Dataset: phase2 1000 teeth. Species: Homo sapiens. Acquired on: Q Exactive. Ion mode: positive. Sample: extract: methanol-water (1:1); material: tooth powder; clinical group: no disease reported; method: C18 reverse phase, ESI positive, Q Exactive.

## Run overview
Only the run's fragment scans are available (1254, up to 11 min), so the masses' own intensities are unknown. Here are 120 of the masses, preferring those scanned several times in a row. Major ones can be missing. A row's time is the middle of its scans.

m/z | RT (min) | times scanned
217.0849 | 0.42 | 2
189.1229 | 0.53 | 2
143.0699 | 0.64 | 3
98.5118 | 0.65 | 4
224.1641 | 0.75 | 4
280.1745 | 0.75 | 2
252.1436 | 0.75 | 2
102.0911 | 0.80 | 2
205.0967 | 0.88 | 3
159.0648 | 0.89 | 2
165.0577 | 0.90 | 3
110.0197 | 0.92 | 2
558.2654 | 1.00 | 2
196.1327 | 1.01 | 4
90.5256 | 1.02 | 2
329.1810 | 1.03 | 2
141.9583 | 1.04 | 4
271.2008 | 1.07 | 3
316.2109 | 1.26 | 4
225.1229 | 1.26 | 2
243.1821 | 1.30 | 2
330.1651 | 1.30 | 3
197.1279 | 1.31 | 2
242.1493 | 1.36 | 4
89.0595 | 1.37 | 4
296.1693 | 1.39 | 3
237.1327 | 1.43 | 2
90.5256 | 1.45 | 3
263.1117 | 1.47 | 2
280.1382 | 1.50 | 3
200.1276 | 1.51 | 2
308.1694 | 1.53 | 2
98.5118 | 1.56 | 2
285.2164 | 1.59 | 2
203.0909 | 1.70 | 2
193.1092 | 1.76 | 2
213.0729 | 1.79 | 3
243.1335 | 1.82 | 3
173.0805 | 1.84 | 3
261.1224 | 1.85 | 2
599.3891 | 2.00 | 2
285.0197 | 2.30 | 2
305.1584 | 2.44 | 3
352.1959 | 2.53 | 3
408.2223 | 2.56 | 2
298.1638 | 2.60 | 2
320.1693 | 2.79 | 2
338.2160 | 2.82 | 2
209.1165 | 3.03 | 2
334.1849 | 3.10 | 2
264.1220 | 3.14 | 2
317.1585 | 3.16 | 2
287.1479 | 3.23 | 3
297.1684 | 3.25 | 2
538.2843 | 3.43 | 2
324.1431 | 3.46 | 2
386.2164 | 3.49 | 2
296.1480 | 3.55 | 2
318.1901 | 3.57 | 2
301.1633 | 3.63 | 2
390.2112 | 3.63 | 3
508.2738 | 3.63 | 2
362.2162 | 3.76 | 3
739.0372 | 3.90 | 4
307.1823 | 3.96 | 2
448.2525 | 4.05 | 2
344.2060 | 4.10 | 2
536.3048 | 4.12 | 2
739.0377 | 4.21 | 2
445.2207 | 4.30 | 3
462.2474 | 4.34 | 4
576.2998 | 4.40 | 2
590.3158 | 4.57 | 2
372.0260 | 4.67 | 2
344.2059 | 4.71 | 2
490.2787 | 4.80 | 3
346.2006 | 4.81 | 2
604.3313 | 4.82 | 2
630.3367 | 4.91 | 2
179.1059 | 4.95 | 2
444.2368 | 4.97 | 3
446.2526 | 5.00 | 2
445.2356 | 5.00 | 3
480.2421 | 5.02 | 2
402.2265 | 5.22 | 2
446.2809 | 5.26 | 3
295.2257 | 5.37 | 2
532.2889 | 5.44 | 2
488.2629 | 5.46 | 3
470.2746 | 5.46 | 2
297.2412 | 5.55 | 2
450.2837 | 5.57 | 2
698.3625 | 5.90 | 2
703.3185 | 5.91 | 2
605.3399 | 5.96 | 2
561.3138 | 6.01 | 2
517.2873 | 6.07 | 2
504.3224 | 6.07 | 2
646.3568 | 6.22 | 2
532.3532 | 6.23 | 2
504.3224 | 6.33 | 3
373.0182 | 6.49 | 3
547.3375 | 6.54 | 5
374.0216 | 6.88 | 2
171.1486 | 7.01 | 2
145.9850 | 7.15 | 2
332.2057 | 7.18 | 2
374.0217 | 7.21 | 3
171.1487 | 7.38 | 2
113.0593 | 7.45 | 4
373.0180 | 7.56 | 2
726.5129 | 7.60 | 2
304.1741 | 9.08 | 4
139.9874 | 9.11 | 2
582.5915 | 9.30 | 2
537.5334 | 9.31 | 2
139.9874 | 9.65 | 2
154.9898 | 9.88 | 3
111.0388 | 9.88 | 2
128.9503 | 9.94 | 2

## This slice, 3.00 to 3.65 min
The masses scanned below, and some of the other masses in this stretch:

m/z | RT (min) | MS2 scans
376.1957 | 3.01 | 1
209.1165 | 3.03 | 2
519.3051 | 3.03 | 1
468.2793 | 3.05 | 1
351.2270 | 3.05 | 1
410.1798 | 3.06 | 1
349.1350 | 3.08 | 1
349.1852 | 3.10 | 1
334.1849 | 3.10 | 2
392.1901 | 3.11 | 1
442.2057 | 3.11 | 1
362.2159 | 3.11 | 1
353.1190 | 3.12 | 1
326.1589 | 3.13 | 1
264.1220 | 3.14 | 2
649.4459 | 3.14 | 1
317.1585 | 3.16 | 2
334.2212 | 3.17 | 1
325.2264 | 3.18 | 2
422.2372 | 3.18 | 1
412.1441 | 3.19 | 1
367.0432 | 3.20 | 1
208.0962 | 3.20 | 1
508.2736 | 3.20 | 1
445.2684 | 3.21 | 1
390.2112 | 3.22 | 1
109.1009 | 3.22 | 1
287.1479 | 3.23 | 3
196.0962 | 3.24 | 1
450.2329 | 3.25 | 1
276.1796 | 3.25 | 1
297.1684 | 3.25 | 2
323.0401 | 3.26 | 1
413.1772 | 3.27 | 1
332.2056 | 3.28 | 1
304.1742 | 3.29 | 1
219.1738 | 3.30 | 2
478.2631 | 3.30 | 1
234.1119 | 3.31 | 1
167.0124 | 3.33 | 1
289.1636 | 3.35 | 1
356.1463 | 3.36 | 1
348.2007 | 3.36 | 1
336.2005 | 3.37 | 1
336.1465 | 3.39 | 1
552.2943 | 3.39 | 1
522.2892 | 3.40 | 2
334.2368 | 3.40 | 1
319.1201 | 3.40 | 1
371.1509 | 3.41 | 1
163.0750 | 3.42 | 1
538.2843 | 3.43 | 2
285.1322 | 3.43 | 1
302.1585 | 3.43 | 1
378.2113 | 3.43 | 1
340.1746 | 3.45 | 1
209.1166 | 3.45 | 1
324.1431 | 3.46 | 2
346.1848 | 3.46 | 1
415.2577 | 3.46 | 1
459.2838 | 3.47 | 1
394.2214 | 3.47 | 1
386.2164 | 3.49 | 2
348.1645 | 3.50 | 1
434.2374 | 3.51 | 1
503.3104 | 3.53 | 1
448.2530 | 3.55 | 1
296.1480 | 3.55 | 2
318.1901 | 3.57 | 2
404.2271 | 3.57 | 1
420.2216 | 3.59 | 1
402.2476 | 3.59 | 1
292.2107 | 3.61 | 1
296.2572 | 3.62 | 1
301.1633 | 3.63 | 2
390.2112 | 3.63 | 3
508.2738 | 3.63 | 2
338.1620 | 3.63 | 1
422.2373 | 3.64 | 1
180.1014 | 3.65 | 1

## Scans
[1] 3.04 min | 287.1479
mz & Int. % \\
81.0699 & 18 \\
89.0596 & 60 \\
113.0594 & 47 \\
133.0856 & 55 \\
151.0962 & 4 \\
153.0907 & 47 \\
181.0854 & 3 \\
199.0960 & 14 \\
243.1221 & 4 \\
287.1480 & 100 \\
Tentative composition C14H23O6+. Another ion of the same compound would help confirm this.
Peaks: 287.1480: precursor; 243.1221: C12H19O5+; 199.0960: C10H15O4+; 181.0854: C10H13O3+; 153.0907: C9H13O2+; 151.0962: C6H15O4+; 133.0856: C6H13O3+; 113.0594: C6H9O2+; 89.0596: C4H9O2+; 81.0699: C6H9+

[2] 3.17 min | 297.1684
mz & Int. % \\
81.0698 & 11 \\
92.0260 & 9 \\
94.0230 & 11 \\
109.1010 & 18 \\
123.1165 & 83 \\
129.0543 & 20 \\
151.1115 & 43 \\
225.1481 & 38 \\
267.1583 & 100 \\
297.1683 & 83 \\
Tentative composition C16H25O5+.
Peaks: 297.1683: precursor; 267.1583: C15H23O4+; 225.1481: C13H21O3+; 151.1115: C10H15O+; 129.0543: C6H9O3+; 123.1165: C9H15+; 109.1010: C8H13+; 81.0698: C6H9+

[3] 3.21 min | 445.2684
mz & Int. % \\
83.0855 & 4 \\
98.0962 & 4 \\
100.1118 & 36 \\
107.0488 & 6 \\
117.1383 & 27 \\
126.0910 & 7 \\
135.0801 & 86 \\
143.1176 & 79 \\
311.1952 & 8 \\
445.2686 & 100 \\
C25H37N2O5+; most likely C25H36N2O5 as [M+H]+. No structure assigned.
Structure candidates for C25H36N2O5 [M+H]+, most likely first: CC(C)(c1ccc(O)cc1)c1ccc(OCC(O)COC(=O)NCCCCCCN)cc1 (in silico) (21%); none of these (79%)
Peaks: 445.2686: precursor; 311.1952: C16H27N2O4+; 143.1176: C7H15N2O+; 135.0801: C9H11O+; 126.0910: C7H12NO+; 117.1383: C6H17N2+; 107.0488: C7H7O+; 100.1118: C6H14N+; 98.0962: C6H12N+; 83.0855: C6H11+

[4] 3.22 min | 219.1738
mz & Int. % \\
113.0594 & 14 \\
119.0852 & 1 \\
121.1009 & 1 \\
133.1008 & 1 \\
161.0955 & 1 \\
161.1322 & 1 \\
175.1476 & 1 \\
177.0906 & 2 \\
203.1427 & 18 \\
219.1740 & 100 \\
Ion formula C15H23O+; adduct and structure open.
Peaks: 219.1740: precursor; 203.1427: C14H19O+; 161.1322: C12H17+; 133.1008: C10H13+; 121.1009: C9H13+

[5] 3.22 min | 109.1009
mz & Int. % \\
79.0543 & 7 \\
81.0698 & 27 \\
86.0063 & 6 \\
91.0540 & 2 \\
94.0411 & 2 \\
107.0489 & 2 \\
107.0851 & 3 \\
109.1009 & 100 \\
Ion formula C8H13+; adduct and structure open.
Peaks: 109.1009: precursor; 81.0698: C6H9+; 79.0543: C6H7+

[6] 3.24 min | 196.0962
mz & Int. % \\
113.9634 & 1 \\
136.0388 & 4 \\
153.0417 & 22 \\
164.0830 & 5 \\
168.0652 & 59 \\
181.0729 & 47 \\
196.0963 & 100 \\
C10H14NO3+; most likely C10H13NO3 as [M+H]+. No structure assigned. Class: Benzene and substituted derivatives.
Peaks: 196.0963: precursor; 181.0729: C9H11NO3+•; 168.0652: C8H10NO3+; 153.0417: C7H7NO3+•; 136.0388: C7H6NO2+

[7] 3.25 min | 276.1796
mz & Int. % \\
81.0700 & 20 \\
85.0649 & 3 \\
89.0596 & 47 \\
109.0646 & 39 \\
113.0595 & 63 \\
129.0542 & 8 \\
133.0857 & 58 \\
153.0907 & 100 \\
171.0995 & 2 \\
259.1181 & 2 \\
C13H26NO5+; most likely C13H22O5 as [M+NH4]+. No structure assigned.
Peaks: 133.0857: C6H13O3+; 129.0542: C6H9O3+; 113.0595: C6H9O2+; 109.0646: C7H9O+; 89.0596: C4H9O2+; 81.0700: C6H9+

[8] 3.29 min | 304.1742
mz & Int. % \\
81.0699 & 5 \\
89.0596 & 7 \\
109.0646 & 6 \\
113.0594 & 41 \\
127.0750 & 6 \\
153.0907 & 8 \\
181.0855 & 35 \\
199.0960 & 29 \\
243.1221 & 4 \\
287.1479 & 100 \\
Tentative composition C14H26NO6+.
Peaks: 287.1479: C14H23O6+; 243.1221: C12H19O5+; 199.0960: C10H15O4+; 153.0907: C9H13O2+; 127.0750: C7H11O2+; 113.0594: C6H9O2+; 109.0646: C7H9O+; 89.0596: C4H9O2+; 81.0699: C6H9+

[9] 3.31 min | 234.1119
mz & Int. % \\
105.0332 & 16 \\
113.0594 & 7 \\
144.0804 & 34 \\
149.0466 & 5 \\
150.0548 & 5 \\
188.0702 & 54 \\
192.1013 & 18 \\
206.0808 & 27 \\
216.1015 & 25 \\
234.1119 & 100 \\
C13H16NO3+; most likely C13H15NO3 as [M+H]+. No structure assigned.
Peaks: 234.1119: precursor; 216.1015: C13H14NO2+; 206.0808: C11H12NO3+; 192.1013: C11H14NO2+; 188.0702: C11H10NO2+; 150.0548: C8H8NO2+; 144.0804: C10H10N+; 113.0594: C6H9O2+; 105.0332: C7H5O+

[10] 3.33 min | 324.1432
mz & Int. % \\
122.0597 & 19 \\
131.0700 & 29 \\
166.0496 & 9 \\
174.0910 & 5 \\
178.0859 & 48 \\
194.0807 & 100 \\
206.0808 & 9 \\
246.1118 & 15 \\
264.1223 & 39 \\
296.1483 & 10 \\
Ion formula C16H22NO6+; adduct and structure open.
Peaks: 296.1483: C15H22NO5+; 264.1223: C14H18NO4+; 246.1118: C14H16NO3+; 206.0808: C11H12NO3+; 194.0807: C10H12NO3+; 178.0859: C10H12NO2+; 174.0910: C11H12NO+; 166.0496: C8H8NO3+; 131.0700: C6H11O3+; 122.0597: C7H8NO+

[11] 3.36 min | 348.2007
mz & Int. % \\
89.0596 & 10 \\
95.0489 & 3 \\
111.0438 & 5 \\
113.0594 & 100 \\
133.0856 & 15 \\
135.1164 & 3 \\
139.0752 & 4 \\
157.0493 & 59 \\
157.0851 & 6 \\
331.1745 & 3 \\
C16H30NO7+; most likely C16H26O7 as [M+NH4]+. No structure assigned.
Peaks: 157.0851: C8H13O3+; 157.0493: C7H9O4+; 133.0856: C6H13O3+; 113.0594: C6H9O2+; 111.0438: C6H7O2+; 89.0596: C4H9O2+

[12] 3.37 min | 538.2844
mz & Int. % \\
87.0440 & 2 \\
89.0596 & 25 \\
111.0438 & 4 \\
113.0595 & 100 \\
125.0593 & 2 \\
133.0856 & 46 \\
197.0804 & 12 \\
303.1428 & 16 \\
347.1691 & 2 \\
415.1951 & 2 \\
C24H44NO12+; most likely C24H40O12 as [M+NH4]+. No structure assigned.
Peaks: 303.1428: C14H23O7+; 197.0804: C10H13O4+; 133.0856: C6H13O3+; 113.0595: C6H9O2+; 111.0438: C6H7O2+; 89.0596: C4H9O2+

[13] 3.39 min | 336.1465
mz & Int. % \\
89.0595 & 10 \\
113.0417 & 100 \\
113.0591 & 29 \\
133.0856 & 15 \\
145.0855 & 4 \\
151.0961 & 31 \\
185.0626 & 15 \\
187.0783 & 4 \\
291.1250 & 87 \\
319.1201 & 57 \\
Tentative composition C14H26NO6S+.
Peaks: 319.1201: C14H23O6S+; 291.1250: C13H23O5S+; 185.0626: C9H13O2S+; 151.0961: C6H15O4+; 133.0856: C6H13O3+; 113.0591: C6H9O2+; 113.0417: C6H9S+; 89.0595: C4H9O2+

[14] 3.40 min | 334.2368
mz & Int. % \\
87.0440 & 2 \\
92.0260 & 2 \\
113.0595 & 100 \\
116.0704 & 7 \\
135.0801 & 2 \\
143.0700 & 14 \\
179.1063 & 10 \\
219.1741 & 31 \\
Ion formula C20H32NO3+; adduct and structure open.
Peaks: 219.1741: C15H23O+; 179.1063: C11H15O2+; 143.0700: C7H11O3+; 116.0704: C5H10NO2+; 113.0595: C6H9O2+

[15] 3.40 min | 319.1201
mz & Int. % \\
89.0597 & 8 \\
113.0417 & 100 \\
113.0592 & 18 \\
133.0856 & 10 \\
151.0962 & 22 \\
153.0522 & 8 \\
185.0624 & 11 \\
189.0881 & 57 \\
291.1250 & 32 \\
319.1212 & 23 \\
Tentative composition C14H23O6S+. Another ion of the same compound would help confirm this.
Peaks: 319.1212: precursor; 291.1250: C13H23O5S+; 185.0624: C9H13O2S+; 151.0962: C6H15O4+; 133.0856: C6H13O3+; 113.0592: C6H9O2+; 113.0417: C6H9S+; 89.0597: C4H9O2+

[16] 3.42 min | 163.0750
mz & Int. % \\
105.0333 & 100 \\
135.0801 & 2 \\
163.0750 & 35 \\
Ion formula C10H11O2+; adduct and structure open.
Peaks: 163.0750: precursor; 105.0333: C7H5O+

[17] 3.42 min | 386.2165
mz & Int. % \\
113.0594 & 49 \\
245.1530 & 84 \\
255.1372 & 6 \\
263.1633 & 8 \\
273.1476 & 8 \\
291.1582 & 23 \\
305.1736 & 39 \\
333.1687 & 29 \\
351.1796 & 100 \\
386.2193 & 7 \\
C19H32NO7+; most likely C19H28O7 as [M+NH4]+. No structure assigned.
Peaks: 386.2193: precursor; 351.1796: C19H27O6+; 333.1687: C19H25O5+; 305.1736: C18H25O4+; 291.1582: C17H23O4+; 273.1476: C17H21O3+; 263.1633: C16H23O3+; 255.1372: C17H19O2+; 245.1530: C16H21O2+; 113.0594: C6H9O2+

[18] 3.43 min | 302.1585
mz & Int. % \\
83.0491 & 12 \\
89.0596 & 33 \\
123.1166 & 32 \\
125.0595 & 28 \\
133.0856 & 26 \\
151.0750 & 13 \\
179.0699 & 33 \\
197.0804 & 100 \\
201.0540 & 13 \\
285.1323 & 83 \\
C14H24NO6+; most likely C14H20O6 as [M+NH4]+. No structure assigned.
Peaks: 285.1323: C14H21O6+; 197.0804: C10H13O4+; 151.0750: C9H11O2+; 133.0856: C6H13O3+; 125.0595: C7H9O2+; 123.1166: C9H15+; 89.0596: C4H9O2+; 83.0491: C5H7O+

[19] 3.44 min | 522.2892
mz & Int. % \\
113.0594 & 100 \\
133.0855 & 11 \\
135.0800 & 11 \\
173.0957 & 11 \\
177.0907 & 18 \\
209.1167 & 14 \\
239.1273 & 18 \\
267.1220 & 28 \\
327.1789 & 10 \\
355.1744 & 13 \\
C24H44NO11+; most likely C24H40O11 as [M+NH4]+. No structure assigned.
Peaks: 327.1789: C17H27O6+; 267.1220: C14H19O5+; 239.1273: C13H19O4+; 209.1167: C12H17O3+; 177.0907: C11H13O2+; 173.0957: C12H13O+; 135.0800: C9H11O+; 133.0855: C6H13O3+; 113.0594: C6H9O2+

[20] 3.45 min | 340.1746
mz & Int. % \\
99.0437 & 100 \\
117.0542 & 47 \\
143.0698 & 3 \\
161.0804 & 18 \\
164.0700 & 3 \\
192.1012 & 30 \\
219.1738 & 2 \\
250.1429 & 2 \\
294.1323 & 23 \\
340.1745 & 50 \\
Ion formula C17H26NO6+; adduct and structure open.
Peaks: 340.1745: precursor; 294.1323: C15H20NO5+; 192.1012: C11H14NO2+; 161.0804: C7H13O4+; 117.0542: C5H9O3+; 99.0437: C5H7O2+

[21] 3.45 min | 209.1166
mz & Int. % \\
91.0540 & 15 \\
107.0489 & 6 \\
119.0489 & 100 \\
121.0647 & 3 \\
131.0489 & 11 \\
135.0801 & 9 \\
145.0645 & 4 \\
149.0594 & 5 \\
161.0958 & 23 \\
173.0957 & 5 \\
Ion formula C12H17O3+; adduct and structure open.
Peaks: 173.0957: C12H13O+; 161.0958: C11H13O+; 149.0594: C9H9O2+; 145.0645: C10H9O+; 135.0801: C9H11O+; 131.0489: C9H7O+; 119.0489: C8H7O+; 107.0489: C7H7O+; 91.0540: C7H7+

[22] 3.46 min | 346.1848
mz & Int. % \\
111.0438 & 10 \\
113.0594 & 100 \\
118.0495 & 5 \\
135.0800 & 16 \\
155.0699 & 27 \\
Ion formula C16H28NO7+; adduct and structure open.
Peaks: 155.0699: C8H11O3+; 135.0800: C9H11O+; 113.0594: C6H9O2+; 111.0438: C6H7O2+

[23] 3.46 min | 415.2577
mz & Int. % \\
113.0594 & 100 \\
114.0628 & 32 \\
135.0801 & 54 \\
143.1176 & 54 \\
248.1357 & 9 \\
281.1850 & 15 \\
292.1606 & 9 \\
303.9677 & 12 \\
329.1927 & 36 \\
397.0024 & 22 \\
Tentative composition C24H35N2O4+.
Peaks: 281.1850: C15H25N2O3+; 143.1176: C7H15N2O+; 135.0801: C9H11O+; 113.0594: C6H9O2+

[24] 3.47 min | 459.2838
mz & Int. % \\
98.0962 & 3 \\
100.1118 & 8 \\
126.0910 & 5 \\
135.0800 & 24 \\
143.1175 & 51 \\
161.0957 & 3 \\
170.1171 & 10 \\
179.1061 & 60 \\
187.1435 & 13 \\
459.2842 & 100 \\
C26H39N2O5+; most likely C26H38N2O5 as [M+H]+. No structure assigned. Class: Benzene and substituted derivatives.
Structure candidates for C26H38N2O5 [M+H]+, most likely first: CC(C)(c1ccc(OCCO)cc1)c1ccc(OCCOC(=O)NCCCCCCN)cc1 (in silico) (20%); none of these (80%)
Peaks: 459.2842: precursor; 187.1435: C9H19N2O2+; 179.1061: C11H15O2+; 170.1171: C9H16NO2+; 161.0957: C11H13O+; 143.1175: C7H15N2O+; 135.0800: C9H11O+; 126.0910: C7H12NO+; 100.1118: C6H14N+; 98.0962: C6H12N+

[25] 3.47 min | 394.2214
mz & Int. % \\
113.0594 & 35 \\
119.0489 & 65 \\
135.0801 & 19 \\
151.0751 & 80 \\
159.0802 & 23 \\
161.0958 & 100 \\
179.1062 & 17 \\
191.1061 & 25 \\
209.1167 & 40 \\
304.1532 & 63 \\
Ion formula C21H32NO6+; adduct and structure open.
Peaks: 304.1532: C17H22NO4+; 209.1167: C12H17O3+; 191.1061: C12H15O2+; 179.1062: C11H15O2+; 161.0958: C11H13O+; 159.0802: C11H11O+; 151.0751: C9H11O2+; 135.0801: C9H11O+; 119.0489: C8H7O+; 113.0594: C6H9O2+

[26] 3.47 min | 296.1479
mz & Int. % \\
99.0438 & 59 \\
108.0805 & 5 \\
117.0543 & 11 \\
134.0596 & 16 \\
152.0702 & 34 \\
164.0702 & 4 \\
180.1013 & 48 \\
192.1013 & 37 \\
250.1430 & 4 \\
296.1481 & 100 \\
Tentative composition C15H22NO5+.
Peaks: 296.1481: precursor; 250.1430: C14H20NO3+; 192.1013: C11H14NO2+; 180.1013: C10H14NO2+; 164.0702: C9H10NO2+; 152.0702: C8H10NO2+; 134.0596: C8H8NO+; 117.0543: C5H9O3+; 108.0805: C7H10N+; 99.0438: C5H7O2+

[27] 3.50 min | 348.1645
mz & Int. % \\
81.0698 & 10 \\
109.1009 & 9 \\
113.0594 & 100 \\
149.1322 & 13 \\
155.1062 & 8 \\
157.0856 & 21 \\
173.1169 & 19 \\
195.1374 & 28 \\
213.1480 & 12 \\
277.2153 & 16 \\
Tentative composition C15H26NO8+.
Peaks: 213.1480: C12H21O3+; 195.1374: C12H19O2+; 173.1169: C9H17O3+; 157.0856: C8H13O3+; 155.1062: C9H15O2+; 149.1322: C11H17+; 113.0594: C6H9O2+; 109.1009: C8H13+; 81.0698: C6H9+

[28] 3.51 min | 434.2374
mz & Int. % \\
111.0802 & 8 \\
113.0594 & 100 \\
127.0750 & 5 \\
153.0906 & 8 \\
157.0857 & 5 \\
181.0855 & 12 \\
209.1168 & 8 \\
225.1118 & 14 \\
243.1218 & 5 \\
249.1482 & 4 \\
C20H36NO9+; most likely C20H32O9 as [M+NH4]+. No structure assigned.
Peaks: 243.1218: C12H19O5+; 225.1118: C12H17O4+; 209.1168: C12H17O3+; 181.0855: C10H13O3+; 157.0857: C8H13O3+; 153.0906: C9H13O2+; 127.0750: C7H11O2+; 113.0594: C6H9O2+; 111.0802: C7H11O+

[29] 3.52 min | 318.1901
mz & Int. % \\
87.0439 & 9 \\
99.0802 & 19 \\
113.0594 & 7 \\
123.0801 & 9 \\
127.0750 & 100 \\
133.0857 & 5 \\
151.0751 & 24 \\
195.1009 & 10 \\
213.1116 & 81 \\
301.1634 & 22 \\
C15H28NO6+; most likely C15H24O6 as [M+NH4]+. No structure assigned.
Peaks: 301.1634: C15H25O6+; 213.1116: C11H17O4+; 151.0751: C9H11O2+; 133.0857: C6H13O3+; 127.0750: C7H11O2+; 123.0801: C8H11O+; 113.0594: C6H9O2+; 99.0802: C6H11O+; 87.0439: C4H7O2+

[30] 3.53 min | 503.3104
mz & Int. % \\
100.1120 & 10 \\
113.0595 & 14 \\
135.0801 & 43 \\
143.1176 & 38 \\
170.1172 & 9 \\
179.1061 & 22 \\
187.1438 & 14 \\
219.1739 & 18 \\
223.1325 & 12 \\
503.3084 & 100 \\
C28H43N2O6+; most likely C28H42N2O6 as [M+H]+. No structure assigned.
Structure candidates for C28H42N2O6 [M+H]+, most likely first: CC(C)(c1ccc(OCCOCCO)cc1)c1ccc(OCCOC(=O)NCCCCCCN)cc1 (in silico) (17%); none of these (83%)
Peaks: 503.3084: precursor; 223.1325: C13H19O3+; 219.1739: C15H23O+; 187.1438: C9H19N2O2+; 179.1061: C11H15O2+; 170.1172: C9H16NO2+; 143.1176: C7H15N2O+; 135.0801: C9H11O+; 113.0595: C6H9O2+; 100.1120: C6H14N+

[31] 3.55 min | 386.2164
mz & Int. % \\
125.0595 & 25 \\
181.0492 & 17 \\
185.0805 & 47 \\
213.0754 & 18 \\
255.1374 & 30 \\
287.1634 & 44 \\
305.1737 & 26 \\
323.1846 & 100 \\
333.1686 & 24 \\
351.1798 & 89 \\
C19H32NO7+; most likely C19H28O7 as [M+NH4]+. No structure assigned.
Peaks: 351.1798: C19H27O6+; 333.1686: C19H25O5+; 323.1846: C18H27O5+; 305.1737: C18H25O4+; 287.1634: C18H23O3+; 255.1374: C17H19O2+; 213.0754: C10H13O5+; 185.0805: C9H13O4+; 181.0492: C9H9O4+; 125.0595: C7H9O2+

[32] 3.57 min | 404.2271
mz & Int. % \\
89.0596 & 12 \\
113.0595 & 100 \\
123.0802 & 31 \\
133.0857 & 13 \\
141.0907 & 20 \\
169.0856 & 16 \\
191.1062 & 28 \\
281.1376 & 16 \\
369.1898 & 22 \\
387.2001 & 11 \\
C19H34NO8+; most likely C19H30O8 as [M+NH4]+. No structure assigned.
Peaks: 387.2001: C19H31O8+; 369.1898: C19H29O7+; 191.1062: C12H15O2+; 169.0856: C9H13O3+; 141.0907: C8H13O2+; 133.0857: C6H13O3+; 123.0802: C8H11O+; 113.0595: C6H9O2+; 89.0596: C4H9O2+

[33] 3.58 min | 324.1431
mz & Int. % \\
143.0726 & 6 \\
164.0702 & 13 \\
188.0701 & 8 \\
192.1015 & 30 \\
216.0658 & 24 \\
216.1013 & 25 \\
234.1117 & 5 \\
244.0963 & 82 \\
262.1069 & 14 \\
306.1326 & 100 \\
C16H22NO6+; most likely C16H21NO6 as [M+H]+. No structure assigned.
Peaks: 306.1326: C16H20NO5+; 262.1069: C14H16NO4+; 244.0963: C14H14NO3+; 234.1117: C13H16NO3+; 216.1013: C13H14NO2+; 192.1015: C11H14NO2+; 188.0701: C11H10NO2+; 164.0702: C9H10NO2+

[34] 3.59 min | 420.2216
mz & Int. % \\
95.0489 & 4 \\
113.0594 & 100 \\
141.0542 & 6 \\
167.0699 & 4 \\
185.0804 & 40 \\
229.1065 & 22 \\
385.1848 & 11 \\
C19H34NO9+; most likely C19H30O9 as [M+NH4]+. No structure assigned.
Peaks: 385.1848: C19H29O8+; 229.1065: C11H17O5+; 185.0804: C9H13O4+; 141.0542: C7H9O3+; 113.0594: C6H9O2+; 95.0489: C6H7O+

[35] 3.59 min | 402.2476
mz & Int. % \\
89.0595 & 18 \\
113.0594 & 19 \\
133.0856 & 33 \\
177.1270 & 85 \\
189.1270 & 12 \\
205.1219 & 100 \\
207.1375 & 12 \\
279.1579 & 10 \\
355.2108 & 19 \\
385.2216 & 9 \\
Tentative composition C20H36NO7+.
Peaks: 385.2216: C20H33O7+; 355.2108: C19H31O6+; 207.1375: C13H19O2+; 205.1219: C13H17O2+; 189.1270: C13H17O+; 177.1270: C12H17O+; 133.0856: C6H13O3+; 113.0594: C6H9O2+; 89.0595: C4H9O2+

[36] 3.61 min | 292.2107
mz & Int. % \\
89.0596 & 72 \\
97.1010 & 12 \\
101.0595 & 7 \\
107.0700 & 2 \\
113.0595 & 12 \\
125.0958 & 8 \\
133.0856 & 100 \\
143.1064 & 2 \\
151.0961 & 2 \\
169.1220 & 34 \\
Tentative composition C14H30NO5+.
Peaks: 133.0856: C6H13O3+; 125.0958: C8H13O+; 113.0595: C6H9O2+; 101.0595: C5H9O2+; 97.1010: C7H13+; 89.0596: C4H9O2+

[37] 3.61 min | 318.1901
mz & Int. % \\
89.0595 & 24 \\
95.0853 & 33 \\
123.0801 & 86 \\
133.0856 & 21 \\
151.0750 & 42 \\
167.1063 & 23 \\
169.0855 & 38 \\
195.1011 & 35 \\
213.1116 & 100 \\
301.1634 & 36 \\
C15H28NO6+; most likely C15H24O6 as [M+NH4]+. No structure assigned.
Peaks: 301.1634: C15H25O6+; 213.1116: C11H17O4+; 169.0855: C9H13O3+; 167.1063: C10H15O2+; 151.0750: C9H11O2+; 133.0856: C6H13O3+; 123.0801: C8H11O+; 95.0853: C7H11+; 89.0595: C4H9O2+

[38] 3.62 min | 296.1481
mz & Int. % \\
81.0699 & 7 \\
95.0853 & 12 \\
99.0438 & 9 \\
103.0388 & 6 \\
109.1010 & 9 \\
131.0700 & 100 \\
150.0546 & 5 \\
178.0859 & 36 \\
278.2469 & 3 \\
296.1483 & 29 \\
Tentative composition C15H22NO5+.
Peaks: 296.1483: precursor; 178.0859: C10H12NO2+; 150.0546: C8H8NO2+; 131.0700: C6H11O3+; 109.1010: C8H13+; 103.0388: C4H7O3+; 99.0438: C5H7O2+; 95.0853: C7H11+; 81.0699: C6H9+

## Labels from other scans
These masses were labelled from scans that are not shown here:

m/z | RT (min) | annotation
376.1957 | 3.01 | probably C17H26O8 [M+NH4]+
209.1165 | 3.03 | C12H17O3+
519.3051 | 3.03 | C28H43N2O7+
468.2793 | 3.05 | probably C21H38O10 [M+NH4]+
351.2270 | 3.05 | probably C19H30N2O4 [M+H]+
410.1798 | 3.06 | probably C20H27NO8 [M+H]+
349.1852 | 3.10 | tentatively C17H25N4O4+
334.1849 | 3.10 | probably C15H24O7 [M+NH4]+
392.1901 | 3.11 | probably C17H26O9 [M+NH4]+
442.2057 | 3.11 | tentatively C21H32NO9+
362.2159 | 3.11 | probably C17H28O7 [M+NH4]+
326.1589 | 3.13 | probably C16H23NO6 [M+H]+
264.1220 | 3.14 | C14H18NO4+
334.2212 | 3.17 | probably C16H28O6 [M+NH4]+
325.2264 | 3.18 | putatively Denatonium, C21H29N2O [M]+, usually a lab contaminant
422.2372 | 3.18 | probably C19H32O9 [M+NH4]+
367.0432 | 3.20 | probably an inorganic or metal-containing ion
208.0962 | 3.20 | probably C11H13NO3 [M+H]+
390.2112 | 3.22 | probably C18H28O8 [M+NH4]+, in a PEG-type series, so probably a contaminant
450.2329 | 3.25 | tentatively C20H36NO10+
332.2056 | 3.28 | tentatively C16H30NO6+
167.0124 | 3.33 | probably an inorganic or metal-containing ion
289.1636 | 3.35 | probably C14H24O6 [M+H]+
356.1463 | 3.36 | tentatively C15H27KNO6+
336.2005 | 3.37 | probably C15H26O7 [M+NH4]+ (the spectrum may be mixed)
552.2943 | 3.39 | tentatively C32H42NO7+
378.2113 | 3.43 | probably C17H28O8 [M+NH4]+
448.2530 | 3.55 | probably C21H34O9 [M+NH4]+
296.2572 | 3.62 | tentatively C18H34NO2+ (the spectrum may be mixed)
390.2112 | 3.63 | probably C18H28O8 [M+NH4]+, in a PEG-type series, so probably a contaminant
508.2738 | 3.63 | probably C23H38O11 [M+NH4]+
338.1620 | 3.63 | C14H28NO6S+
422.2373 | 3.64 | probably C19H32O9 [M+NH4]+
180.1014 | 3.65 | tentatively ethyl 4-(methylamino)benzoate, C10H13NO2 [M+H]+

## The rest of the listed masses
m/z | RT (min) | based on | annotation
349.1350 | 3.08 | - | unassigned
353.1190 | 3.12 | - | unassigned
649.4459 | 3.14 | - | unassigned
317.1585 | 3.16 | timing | probably [M+H]+ of the molecule that gives 334.1849 (C15H24O7)
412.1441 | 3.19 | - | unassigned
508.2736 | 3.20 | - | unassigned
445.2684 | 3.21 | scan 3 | probably C25H36N2O5 [M+H]+
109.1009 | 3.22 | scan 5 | C8H13+
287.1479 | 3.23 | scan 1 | tentatively C14H23O6+
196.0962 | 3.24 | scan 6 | probably C10H13NO3 [M+H]+
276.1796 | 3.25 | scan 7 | probably C13H22O5 [M+NH4]+
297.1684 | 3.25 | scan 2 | tentatively C16H25O5+
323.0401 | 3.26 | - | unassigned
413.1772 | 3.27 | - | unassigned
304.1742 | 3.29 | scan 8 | tentatively C14H26NO6+
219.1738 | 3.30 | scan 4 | C15H23O+
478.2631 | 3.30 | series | probably a PEG-type polymer or detergent, in a series 44.026 Da apart in neutral mass
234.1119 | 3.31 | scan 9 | probably C13H15NO3 [M+H]+
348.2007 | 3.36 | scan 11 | probably C16H26O7 [M+NH4]+
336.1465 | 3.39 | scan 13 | tentatively C14H26NO6S+
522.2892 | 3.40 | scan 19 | probably C24H40O11 [M+NH4]+, in a PEG-type series, so probably a contaminant
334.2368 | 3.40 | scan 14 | C20H32NO3+
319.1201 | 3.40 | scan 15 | tentatively C14H23O6S+
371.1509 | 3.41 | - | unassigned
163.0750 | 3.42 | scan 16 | C10H11O2+
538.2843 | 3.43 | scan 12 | probably C24H40O12 [M+NH4]+
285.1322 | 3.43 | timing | probably [M+H]+ of the molecule that gives 302.1585 (C14H20O6), in a PEG-type series, so probably a contaminant
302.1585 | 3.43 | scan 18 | probably C14H20O6 [M+NH4]+, in a PEG-type series, so probably a contaminant
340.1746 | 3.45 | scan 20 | C17H26NO6+
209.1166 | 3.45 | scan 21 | C12H17O3+
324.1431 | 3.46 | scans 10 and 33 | probably C16H21NO6 [M+H]+
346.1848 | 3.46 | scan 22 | C16H28NO7+, in a PEG-type series, so probably a contaminant
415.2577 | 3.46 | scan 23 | tentatively C24H35N2O4+
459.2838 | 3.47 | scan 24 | probably C26H38N2O5 [M+H]+
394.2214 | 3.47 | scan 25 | C21H32NO6+
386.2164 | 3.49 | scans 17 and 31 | probably C19H28O7 [M+NH4]+
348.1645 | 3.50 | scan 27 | tentatively C15H26NO8+
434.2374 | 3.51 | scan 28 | probably C20H32O9 [M+NH4]+, in a PEG-type series, so probably a contaminant
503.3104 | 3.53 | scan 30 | probably C28H42N2O6 [M+H]+
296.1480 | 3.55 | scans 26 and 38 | tentatively C15H22NO5+
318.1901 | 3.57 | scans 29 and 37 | probably C15H24O6 [M+NH4]+
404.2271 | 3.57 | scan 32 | probably C19H30O8 [M+NH4]+
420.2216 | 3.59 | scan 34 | probably C19H30O9 [M+NH4]+
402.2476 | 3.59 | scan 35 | tentatively C20H36NO7+
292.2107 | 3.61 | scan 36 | tentatively C14H30NO5+
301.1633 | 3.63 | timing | probably [M+H]+ of the molecule that gives 318.1901 (C15H24O6)

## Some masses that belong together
- At 3.10 min, 2 masses probably come from one molecule, C15H24O7: 334.1849 [M+NH4]+ and 317.1585 [M+H]+.
- At 3.43 min, 2 masses probably come from one molecule, C14H20O6, in a PEG-type series, so probably a contaminant: 302.1585 [M+NH4]+ and 285.1322 [M+H]+.
- At 3.57 min, 2 masses probably come from one molecule, C15H24O6: 318.1901 [M+NH4]+ and 301.1633 [M+H]+.